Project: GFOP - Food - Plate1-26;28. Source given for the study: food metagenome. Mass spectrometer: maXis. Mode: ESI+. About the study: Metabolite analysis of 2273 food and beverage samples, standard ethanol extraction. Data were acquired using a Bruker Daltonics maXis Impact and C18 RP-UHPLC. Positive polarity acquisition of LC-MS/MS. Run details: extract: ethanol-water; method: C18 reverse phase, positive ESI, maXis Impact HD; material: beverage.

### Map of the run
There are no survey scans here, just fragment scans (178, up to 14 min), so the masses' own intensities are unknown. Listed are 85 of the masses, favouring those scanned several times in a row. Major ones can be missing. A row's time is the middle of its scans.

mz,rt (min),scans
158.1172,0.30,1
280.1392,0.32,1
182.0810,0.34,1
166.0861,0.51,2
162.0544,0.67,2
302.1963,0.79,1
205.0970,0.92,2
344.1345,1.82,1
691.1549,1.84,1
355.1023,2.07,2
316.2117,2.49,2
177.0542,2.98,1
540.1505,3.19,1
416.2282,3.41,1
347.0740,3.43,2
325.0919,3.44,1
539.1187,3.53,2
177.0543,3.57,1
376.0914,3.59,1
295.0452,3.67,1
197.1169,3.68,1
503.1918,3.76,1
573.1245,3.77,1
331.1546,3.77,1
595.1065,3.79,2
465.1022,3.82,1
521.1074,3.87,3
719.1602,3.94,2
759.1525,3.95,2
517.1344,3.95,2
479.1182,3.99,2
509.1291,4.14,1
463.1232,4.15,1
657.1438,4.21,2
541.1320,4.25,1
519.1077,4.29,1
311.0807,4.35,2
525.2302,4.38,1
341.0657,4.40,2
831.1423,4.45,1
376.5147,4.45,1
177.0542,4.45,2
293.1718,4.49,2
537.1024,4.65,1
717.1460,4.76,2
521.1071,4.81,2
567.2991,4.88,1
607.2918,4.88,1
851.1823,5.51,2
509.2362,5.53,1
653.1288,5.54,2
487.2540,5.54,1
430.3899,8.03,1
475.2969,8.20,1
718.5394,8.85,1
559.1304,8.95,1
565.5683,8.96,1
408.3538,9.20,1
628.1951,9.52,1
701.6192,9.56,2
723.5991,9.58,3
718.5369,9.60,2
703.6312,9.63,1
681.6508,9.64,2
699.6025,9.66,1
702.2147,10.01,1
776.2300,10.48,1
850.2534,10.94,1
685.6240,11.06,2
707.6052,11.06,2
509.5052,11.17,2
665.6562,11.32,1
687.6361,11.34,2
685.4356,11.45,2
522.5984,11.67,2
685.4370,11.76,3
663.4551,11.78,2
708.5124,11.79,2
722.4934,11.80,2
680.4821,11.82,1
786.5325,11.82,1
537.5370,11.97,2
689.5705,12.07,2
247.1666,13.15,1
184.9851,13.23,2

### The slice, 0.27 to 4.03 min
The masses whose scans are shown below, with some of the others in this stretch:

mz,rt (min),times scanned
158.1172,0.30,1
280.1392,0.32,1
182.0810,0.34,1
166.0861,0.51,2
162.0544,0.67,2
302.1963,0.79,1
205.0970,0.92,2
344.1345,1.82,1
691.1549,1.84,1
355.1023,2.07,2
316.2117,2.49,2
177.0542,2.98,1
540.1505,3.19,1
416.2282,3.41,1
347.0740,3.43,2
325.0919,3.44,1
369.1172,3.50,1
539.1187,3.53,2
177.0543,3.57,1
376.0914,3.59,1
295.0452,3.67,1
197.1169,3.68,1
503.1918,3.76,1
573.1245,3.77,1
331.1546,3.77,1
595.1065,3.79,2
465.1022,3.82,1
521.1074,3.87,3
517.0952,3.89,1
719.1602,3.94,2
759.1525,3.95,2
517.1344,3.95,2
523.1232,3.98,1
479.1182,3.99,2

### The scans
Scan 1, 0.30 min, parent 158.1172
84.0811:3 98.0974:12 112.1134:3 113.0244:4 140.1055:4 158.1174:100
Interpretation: Best ion formula, uncertain: C8H16NO2+. This spectrum alone may not be enough to confirm it.
Annotated peaks:
- 158.1174 C8H16NO2+ (precursor)
- 98.0974 C6H12N+ (C2H4O2 lost)
- 84.0811 C5H10N+ (C3H6O2 lost)

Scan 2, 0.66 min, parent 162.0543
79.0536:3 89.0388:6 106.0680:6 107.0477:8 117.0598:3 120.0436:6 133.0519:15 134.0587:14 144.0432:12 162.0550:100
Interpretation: Likely formula C9H7NO2 ([M+H]+, ion C9H8NO2+).
Annotated peaks:
- 162.0550 C9H8NO2+ (precursor)
- 144.0432 C9H6NO+ (H2O lost)
- 134.0587 C8H8NO+ (CO lost)
- 133.0519 C8H7NO+•
- 120.0436 C7H6NO+ (C2H2O lost)
- 89.0388 C7H5+ (C2H3NO2 lost)
- 79.0536 C6H7+ (C3HNO2 lost)

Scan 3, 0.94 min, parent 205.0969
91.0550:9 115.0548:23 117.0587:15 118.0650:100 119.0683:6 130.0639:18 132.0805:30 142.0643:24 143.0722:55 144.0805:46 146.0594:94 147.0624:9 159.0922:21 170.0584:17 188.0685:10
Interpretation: C11H12N2O2, seen as [M+H]+. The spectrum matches Tryptophan, NC(Cc1c[nH]c2ccccc12)C(=O)O (MSI level 2). Class: Organoheterocyclic compounds / Indoles and derivatives.
Annotated peaks:
- 159.0922 C10H11N2+ tryptophan immonium
- 146.0594 C9H8NO+ (C2H5NO lost)
- 144.0805 C10H10N+ (CH3NO2 lost)
- 143.0722 C10H9N+•
- 142.0643 C10H8N+ (CH5NO2 lost)
- 132.0805 C9H10N+ (piece *Cc1c[nH]c2ccccc12)
- 130.0639 C9H8N+ indolylmethyl (quinolinium)
- 118.0650 C8H8N+ (piece *c1c[nH]c2ccccc12)
- 115.0548 C9H7+ (C2H6N2O2 lost)
- 91.0550 C7H7+ (C4H6N2O2 lost)

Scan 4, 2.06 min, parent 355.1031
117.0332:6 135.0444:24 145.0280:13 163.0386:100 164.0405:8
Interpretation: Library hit: Chlorogenic Acid; C16H18O9; [M+H]+; O=C(C=Cc1ccc(O)c(O)c1)OC1CC(O)(C(=O)O)CC(O)C1O. Alternative with the same formula: Cryptochlorogenic acid (O=C(C=Cc1ccc(O)c(O)c1)OC1C(O)CC(O)(C(=O)O)CC1O). Class: Organic oxygen compounds / Organooxygen compounds.
Annotated peaks:
- 163.0386 C9H7O3+ (C7H12O6 lost)
- 145.0280 C9H5O2+
- 135.0444 C8H7O2+
- 117.0332 C8H5O+

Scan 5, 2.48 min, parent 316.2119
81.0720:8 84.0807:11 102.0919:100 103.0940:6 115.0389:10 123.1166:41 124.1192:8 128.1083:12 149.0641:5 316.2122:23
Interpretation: Likely formula C16H29NO5 ([M+H]+, ion C16H30NO5+). Class: Fatty Acyls.
Annotated peaks:
- 316.2122 C16H30NO5+ (precursor)
- 123.1166 C9H15+ (C7H15NO5 lost)
- 115.0389 C5H7O3+
- 102.0919 C5H12NO+
- 84.0807 C5H10N+
Structure candidates for C16H29NO5 [M+H]+, most likely first:
- 0.11 COC(=O)CCC(=O)OCCN1C(C)(C)CC(O)CC1(C)C
- 0.03 CC1(C)CC(OC(=O)CCCC(=O)O)CC(C)(C)N1CCO (in silico)
- 0.03 COC(=O)CCC(=O)OC1CC(C)(C)N(CCO)C(C)(C)C1 (in silico)
- 0.83 not listed

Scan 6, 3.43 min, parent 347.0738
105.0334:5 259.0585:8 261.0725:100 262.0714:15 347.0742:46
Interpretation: Ion formula C15H16NaO8+; adduct and structure open. This ion alone may not settle the call.
Annotated peaks:
- 347.0742 C15H16NaO8+ (precursor)
- 261.0725 C12H14NaO5+ (C3H2O3 lost)
- 105.0334 C7H5O+

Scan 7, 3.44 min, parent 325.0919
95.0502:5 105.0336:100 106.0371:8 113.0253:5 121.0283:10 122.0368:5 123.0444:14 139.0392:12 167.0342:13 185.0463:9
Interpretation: Likely formula C15H16O8 ([M+H]+, ion C15H17O8+).
Annotated peaks:
- 167.0342 C8H7O4+ (C7H10O4 lost)
- 139.0392 C7H7O3+ (C8H10O5 lost)
- 123.0444 C7H7O2+
- 121.0283 C7H5O2+
- 105.0336 C7H5O+
- 95.0502 C6H7O+

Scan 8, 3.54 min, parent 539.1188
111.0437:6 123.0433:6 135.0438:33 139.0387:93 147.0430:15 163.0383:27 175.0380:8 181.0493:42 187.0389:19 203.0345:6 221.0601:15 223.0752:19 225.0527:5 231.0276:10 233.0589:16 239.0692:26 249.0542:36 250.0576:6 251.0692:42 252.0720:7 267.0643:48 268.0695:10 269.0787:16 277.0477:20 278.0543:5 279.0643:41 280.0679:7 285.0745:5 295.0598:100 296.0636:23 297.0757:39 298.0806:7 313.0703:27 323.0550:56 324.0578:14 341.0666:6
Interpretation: Likely formula C27H22O12 ([M+H]+, ion C27H23O12+).
Annotated peaks:
- 341.0666 C18H13O7+ (C9H10O5 lost)
- 323.0550 C18H11O6+
- 313.0703 C17H13O6+
- 297.0757 C17H13O5+
- 295.0598 C17H11O5+
- 285.0745 C16H13O5+
- 279.0643 C17H11O4+
- 277.0477 C17H9O4+
- 269.0787 C16H13O4+
- 267.0643 C16H11O4+
- 251.0692 C16H11O3+
- 249.0542 C16H9O3+
- 239.0692 C15H11O3+
- 233.0589 C16H9O2+
- 231.0276 C12H7O5+
- 225.0527 C14H9O3+
- 223.0752 C15H11O2+
- 221.0601 C15H9O2+
- 203.0345 C11H7O4+
- 187.0389 C11H7O3+
- 181.0493 C9H9O4+
- 175.0380 C10H7O3+
- 163.0383 C9H7O3+
- 147.0430 C9H7O2+
- 139.0387 C7H7O3+
- 135.0438 C8H7O2+
- 123.0433 C7H7O2+
- 111.0437 C6H7O2+

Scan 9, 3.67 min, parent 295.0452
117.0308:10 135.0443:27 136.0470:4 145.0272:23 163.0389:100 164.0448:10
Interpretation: Ion formula C13H11O8+; adduct and structure open. Class: Cinnamic acids and derivatives.
Annotated peaks:
- 163.0389 C9H7O3+ (C4H4O5 lost)
- 145.0272 C9H5O2+ (C4H6O6 lost)
- 135.0443 C8H7O2+ (C5H4O6 lost)

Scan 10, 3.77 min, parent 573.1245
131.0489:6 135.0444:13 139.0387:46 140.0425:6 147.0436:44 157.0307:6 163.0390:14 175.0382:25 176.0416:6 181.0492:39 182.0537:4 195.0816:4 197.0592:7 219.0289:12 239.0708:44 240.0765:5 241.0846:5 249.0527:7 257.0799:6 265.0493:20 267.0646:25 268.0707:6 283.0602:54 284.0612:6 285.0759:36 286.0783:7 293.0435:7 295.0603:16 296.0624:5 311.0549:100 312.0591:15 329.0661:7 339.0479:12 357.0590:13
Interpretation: Likely formula C27H24O14 ([M+H]+, ion C27H25O14+).
Annotated peaks:
- 357.0590 C18H13O8+
- 339.0479 C18H11O7+
- 329.0661 C17H13O7+
- 311.0549 C17H11O6+
- 295.0603 C17H11O5+
- 293.0435 C17H9O5+
- 285.0759 C16H13O5+
- 283.0602 C16H11O5+
- 267.0646 C16H11O4+
- 265.0493 C16H9O4+
- 257.0799 C15H13O4+
- 249.0527 C16H9O3+
- 241.0846 C15H13O3+
- 239.0708 C15H11O3+
- 219.0289 C11H7O5+
- 197.0592 C13H9O2+
- 195.0816 C14H11O+
- 181.0492 C9H9O4+
- 175.0382 C10H7O3+
- 163.0390 C9H7O3+
- 147.0436 C9H7O2+
- 139.0387 C7H7O3+
- 135.0444 C8H7O2+
- 131.0489 C9H7O+
Structure candidates for C27H24O14 [M+H]+, most likely first:
- 0.40 O=C(C=CC1=CC(C(=O)O)C(c2ccc(O)c(O)c2)C(C(=O)O)C1C(=O)O)OC(Cc1ccc(O)c(O)c1)C(=O)O
- 0.04 CC(=O)OC1C(O)C=C(C(=O)O)CC1OC(=O)C1c2c(C=CC(=O)O)cc(O)c(O)c2OC1c1ccc(O)c(O)c1 (in silico)
- 0.03 O=C(C=CC1(O)C(O)C2C(=O)C(=O)C1C(C(=O)O)C2c1ccc(O)c(O)c1)OC(Cc1ccc(O)c(O)c1)C(=O)O (in silico)
- 0.53 not listed

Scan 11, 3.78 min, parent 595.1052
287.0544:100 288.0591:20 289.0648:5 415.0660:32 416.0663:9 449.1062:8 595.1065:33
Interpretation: Elutes with scan 10, and the two masses fit one molecule, C27H24O14, as [M+H]+ there and [M+Na]+ here. That would make the ion C27H24NaO14+.

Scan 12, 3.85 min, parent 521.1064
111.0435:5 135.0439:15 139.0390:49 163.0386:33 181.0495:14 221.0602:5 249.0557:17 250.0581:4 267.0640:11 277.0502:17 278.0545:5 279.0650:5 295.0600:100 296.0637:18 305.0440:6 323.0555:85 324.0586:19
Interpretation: Likely formula C27H20O11 ([M+H]+, ion C27H21O11+).
Annotated peaks:
- 323.0555 C18H11O6+ (C9H10O5 lost)
- 295.0600 C17H11O5+
- 279.0650 C17H11O4+
- 277.0502 C17H9O4+
- 267.0640 C16H11O4+
- 249.0557 C16H9O3+
- 221.0602 C15H9O2+
- 181.0495 C9H9O4+
- 163.0386 C9H7O3+
- 139.0390 C7H7O3+
- 135.0439 C8H7O2+
- 111.0435 C6H7O2+
Structure candidates for C27H22O12 [M+H-H2O]+, most likely first:
- 0.09 Lithospermic acid, O=C(C=Cc1ccc(O)c2c1C(C(=O)O)C(c1ccc(O)c(O)c1)O2)OC(Cc1ccc(O)c(O)c1)C(=O)O
- 0.08 O=C(O)C=Cc1ccc(O)c2c1C(C(=O)OC(Cc1ccc(O)c(O)c1)C(=O)O)C(c1ccc(O)c(O)c1)O2
- 0.83 not listed

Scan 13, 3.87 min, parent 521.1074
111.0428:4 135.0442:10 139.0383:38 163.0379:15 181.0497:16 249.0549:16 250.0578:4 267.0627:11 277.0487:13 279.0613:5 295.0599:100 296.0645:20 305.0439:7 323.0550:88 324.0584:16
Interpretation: Likely formula C27H20O11 ([M+H]+, ion C27H21O11+).
Annotated peaks:
- 323.0550 C18H11O6+ (C9H10O5 lost)
- 295.0599 C17H11O5+
- 277.0487 C17H9O4+
- 249.0549 C16H9O3+
- 181.0497 C9H9O4+
- 163.0379 C9H7O3+
- 139.0383 C7H7O3+
- 135.0442 C8H7O2+
- 111.0428 C6H7O2+
Structure candidates for C27H22O12 [M+H-H2O]+, most likely first:
- 0.09 Lithospermic acid, O=C(C=Cc1ccc(O)c2c1C(C(=O)O)C(c1ccc(O)c(O)c1)O2)OC(Cc1ccc(O)c(O)c1)C(=O)O
- 0.08 O=C(O)C=Cc1ccc(O)c2c1C(C(=O)OC(Cc1ccc(O)c(O)c1)C(=O)O)C(c1ccc(O)c(O)c1)O2
- 0.83 not listed

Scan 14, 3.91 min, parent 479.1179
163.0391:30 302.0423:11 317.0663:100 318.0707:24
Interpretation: Ion formula C22H23O12+; adduct and structure open. Class: Flavonoids.
Annotated peaks:
- 317.0663 C16H13O7+ (C6H10O5 lost)
- 302.0423 C15H10O7+•
- 163.0391 C9H7O3+

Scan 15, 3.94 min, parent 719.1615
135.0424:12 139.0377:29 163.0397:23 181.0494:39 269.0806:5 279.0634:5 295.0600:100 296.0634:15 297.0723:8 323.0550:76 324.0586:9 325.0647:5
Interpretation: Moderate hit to Salvianolic acid B, O=C(C=Cc1ccc(O)c2c1C(C(=O)OC(Cc1ccc(O)c(O)c1)C(=O)O)C(c1ccc(O)c(O)c1)O2)OC(Cc1ccc(O)c(O)c1)C(=O)O; C36H30O16 as [M+H]+. The formula is firmer than the structure. Belongs to Phenylpropanoids and polyketides / 2-arylbenzofuran flavonoids.
Annotated peaks:
- 323.0550 C18H11O6+
- 295.0600 C17H11O5+
- 279.0634 C17H11O4+
- 181.0494 C9H9O4+
- 163.0397 C9H7O3+
- 139.0377 C7H7O3+

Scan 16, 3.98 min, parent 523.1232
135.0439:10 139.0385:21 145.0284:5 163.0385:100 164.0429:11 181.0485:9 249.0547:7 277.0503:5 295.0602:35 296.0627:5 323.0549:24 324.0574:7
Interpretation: Likely formula C27H22O11 ([M+H]+, ion C27H23O11+).
Annotated peaks:
- 323.0549 C18H11O6+
- 295.0602 C17H11O5+
- 277.0503 C17H9O4+
- 249.0547 C16H9O3+
- 181.0485 C9H9O4+
- 163.0385 C9H7O3+
- 145.0284 C9H5O2+
- 139.0385 C7H7O3+
- 135.0439 C8H7O2+

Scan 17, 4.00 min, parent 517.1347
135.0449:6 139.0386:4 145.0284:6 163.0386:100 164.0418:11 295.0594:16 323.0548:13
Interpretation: [M+H]+ of C25H24O12: Isochlorogenic acid A, O=C(C=Cc1ccc(O)c(O)c1)OC1CC(O)(C(=O)O)CC(OC(=O)C=Cc2ccc(O)c(O)c2)C1O, or an isomer much like it. Class: Organooxygen compounds.
Annotated peaks:
- 323.0548 C18H11O6+ (C7H14O6 lost)
- 295.0594 C17H11O5+
- 163.0386 C9H7O3+
- 145.0284 C9H5O2+
- 139.0386 C7H7O3+
- 135.0449 C8H7O2+
Structure candidates for C25H24O12 [M+H]+, most likely first:
- 0.40 Isochlorogenic acid A, O=C(C=Cc1ccc(O)c(O)c1)OC1CC(O)(C(=O)O)CC(OC(=O)C=Cc2ccc(O)c(O)c2)C1O
- 0.17 3,4-di-O-caffeoylquinic acid, O=C(C=Cc1ccc(O)c(O)c1)OC1CC(O)(C(=O)O)CC(O)C1OC(=O)C=Cc1ccc(O)c(O)c1
- 0.13 Cynarin, O=C(C=Cc1ccc(O)c(O)c1)OC1CC(OC(=O)C=Cc2ccc(O)c(O)c2)(C(=O)O)CC(O)C1O
- 0.06 1,4-Dicaffeoylquinic acid, O=C(C=Cc1ccc(O)c(O)c1)OC1C(O)CC(OC(=O)C=Cc2ccc(O)c(O)c2)(C(=O)O)CC1O
- 0.24 not listed

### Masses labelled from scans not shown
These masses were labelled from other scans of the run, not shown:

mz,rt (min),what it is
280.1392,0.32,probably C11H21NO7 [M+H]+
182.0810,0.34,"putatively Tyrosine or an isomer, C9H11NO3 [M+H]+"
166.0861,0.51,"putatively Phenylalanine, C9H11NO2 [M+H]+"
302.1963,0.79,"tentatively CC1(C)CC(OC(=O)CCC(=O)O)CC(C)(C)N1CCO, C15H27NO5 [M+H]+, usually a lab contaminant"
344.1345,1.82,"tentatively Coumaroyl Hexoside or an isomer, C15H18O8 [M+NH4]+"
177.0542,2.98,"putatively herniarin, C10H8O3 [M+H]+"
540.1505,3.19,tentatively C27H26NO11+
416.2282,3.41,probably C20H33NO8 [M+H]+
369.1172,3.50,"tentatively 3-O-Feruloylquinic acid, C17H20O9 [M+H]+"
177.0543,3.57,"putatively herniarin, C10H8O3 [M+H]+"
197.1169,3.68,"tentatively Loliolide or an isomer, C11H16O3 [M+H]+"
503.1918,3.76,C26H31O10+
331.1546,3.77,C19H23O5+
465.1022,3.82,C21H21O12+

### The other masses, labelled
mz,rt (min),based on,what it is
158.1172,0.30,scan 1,tentatively C8H16NO2+
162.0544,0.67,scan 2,probably C9H7NO2 [M+H]+
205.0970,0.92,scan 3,"putatively Tryptophan, C11H12N2O2 [M+H]+"
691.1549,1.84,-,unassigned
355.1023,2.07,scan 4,"putatively Chlorogenic Acid or an isomer, C16H18O9 [M+H]+"
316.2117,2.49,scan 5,probably C16H29NO5 [M+H]+
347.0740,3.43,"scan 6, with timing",probably [M+Na]+ of the molecule that gives 325.0919 (C15H16O8)
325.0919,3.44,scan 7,probably C15H16O8 [M+H]+
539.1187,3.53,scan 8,probably C27H22O12 [M+H]+
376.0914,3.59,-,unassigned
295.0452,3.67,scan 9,C13H11O8+
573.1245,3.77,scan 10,probably C27H24O14 [M+H]+
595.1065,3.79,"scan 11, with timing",probably [M+Na]+ of the molecule that gives 573.1245 (C27H24O14)
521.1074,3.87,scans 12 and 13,probably C27H20O11 [M+H]+
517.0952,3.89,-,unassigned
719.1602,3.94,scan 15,"tentatively Salvianolic acid B or an isomer, C36H30O16 [M+H]+"
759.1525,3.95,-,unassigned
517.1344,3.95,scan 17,"Isochlorogenic acid A or an isomer, C25H24O12 [M+H]+"
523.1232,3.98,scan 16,probably C27H22O11 [M+H]+
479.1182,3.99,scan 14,C22H23O12+

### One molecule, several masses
- At 3.44 min, 2 masses probably come from one molecule, C15H16O8: 325.0919 [M+H]+ and 347.0740 [M+Na]+.
- At 3.77 min, 2 masses probably come from one molecule, C27H24O14: 573.1245 [M+H]+ and 595.1065 [M+Na]+.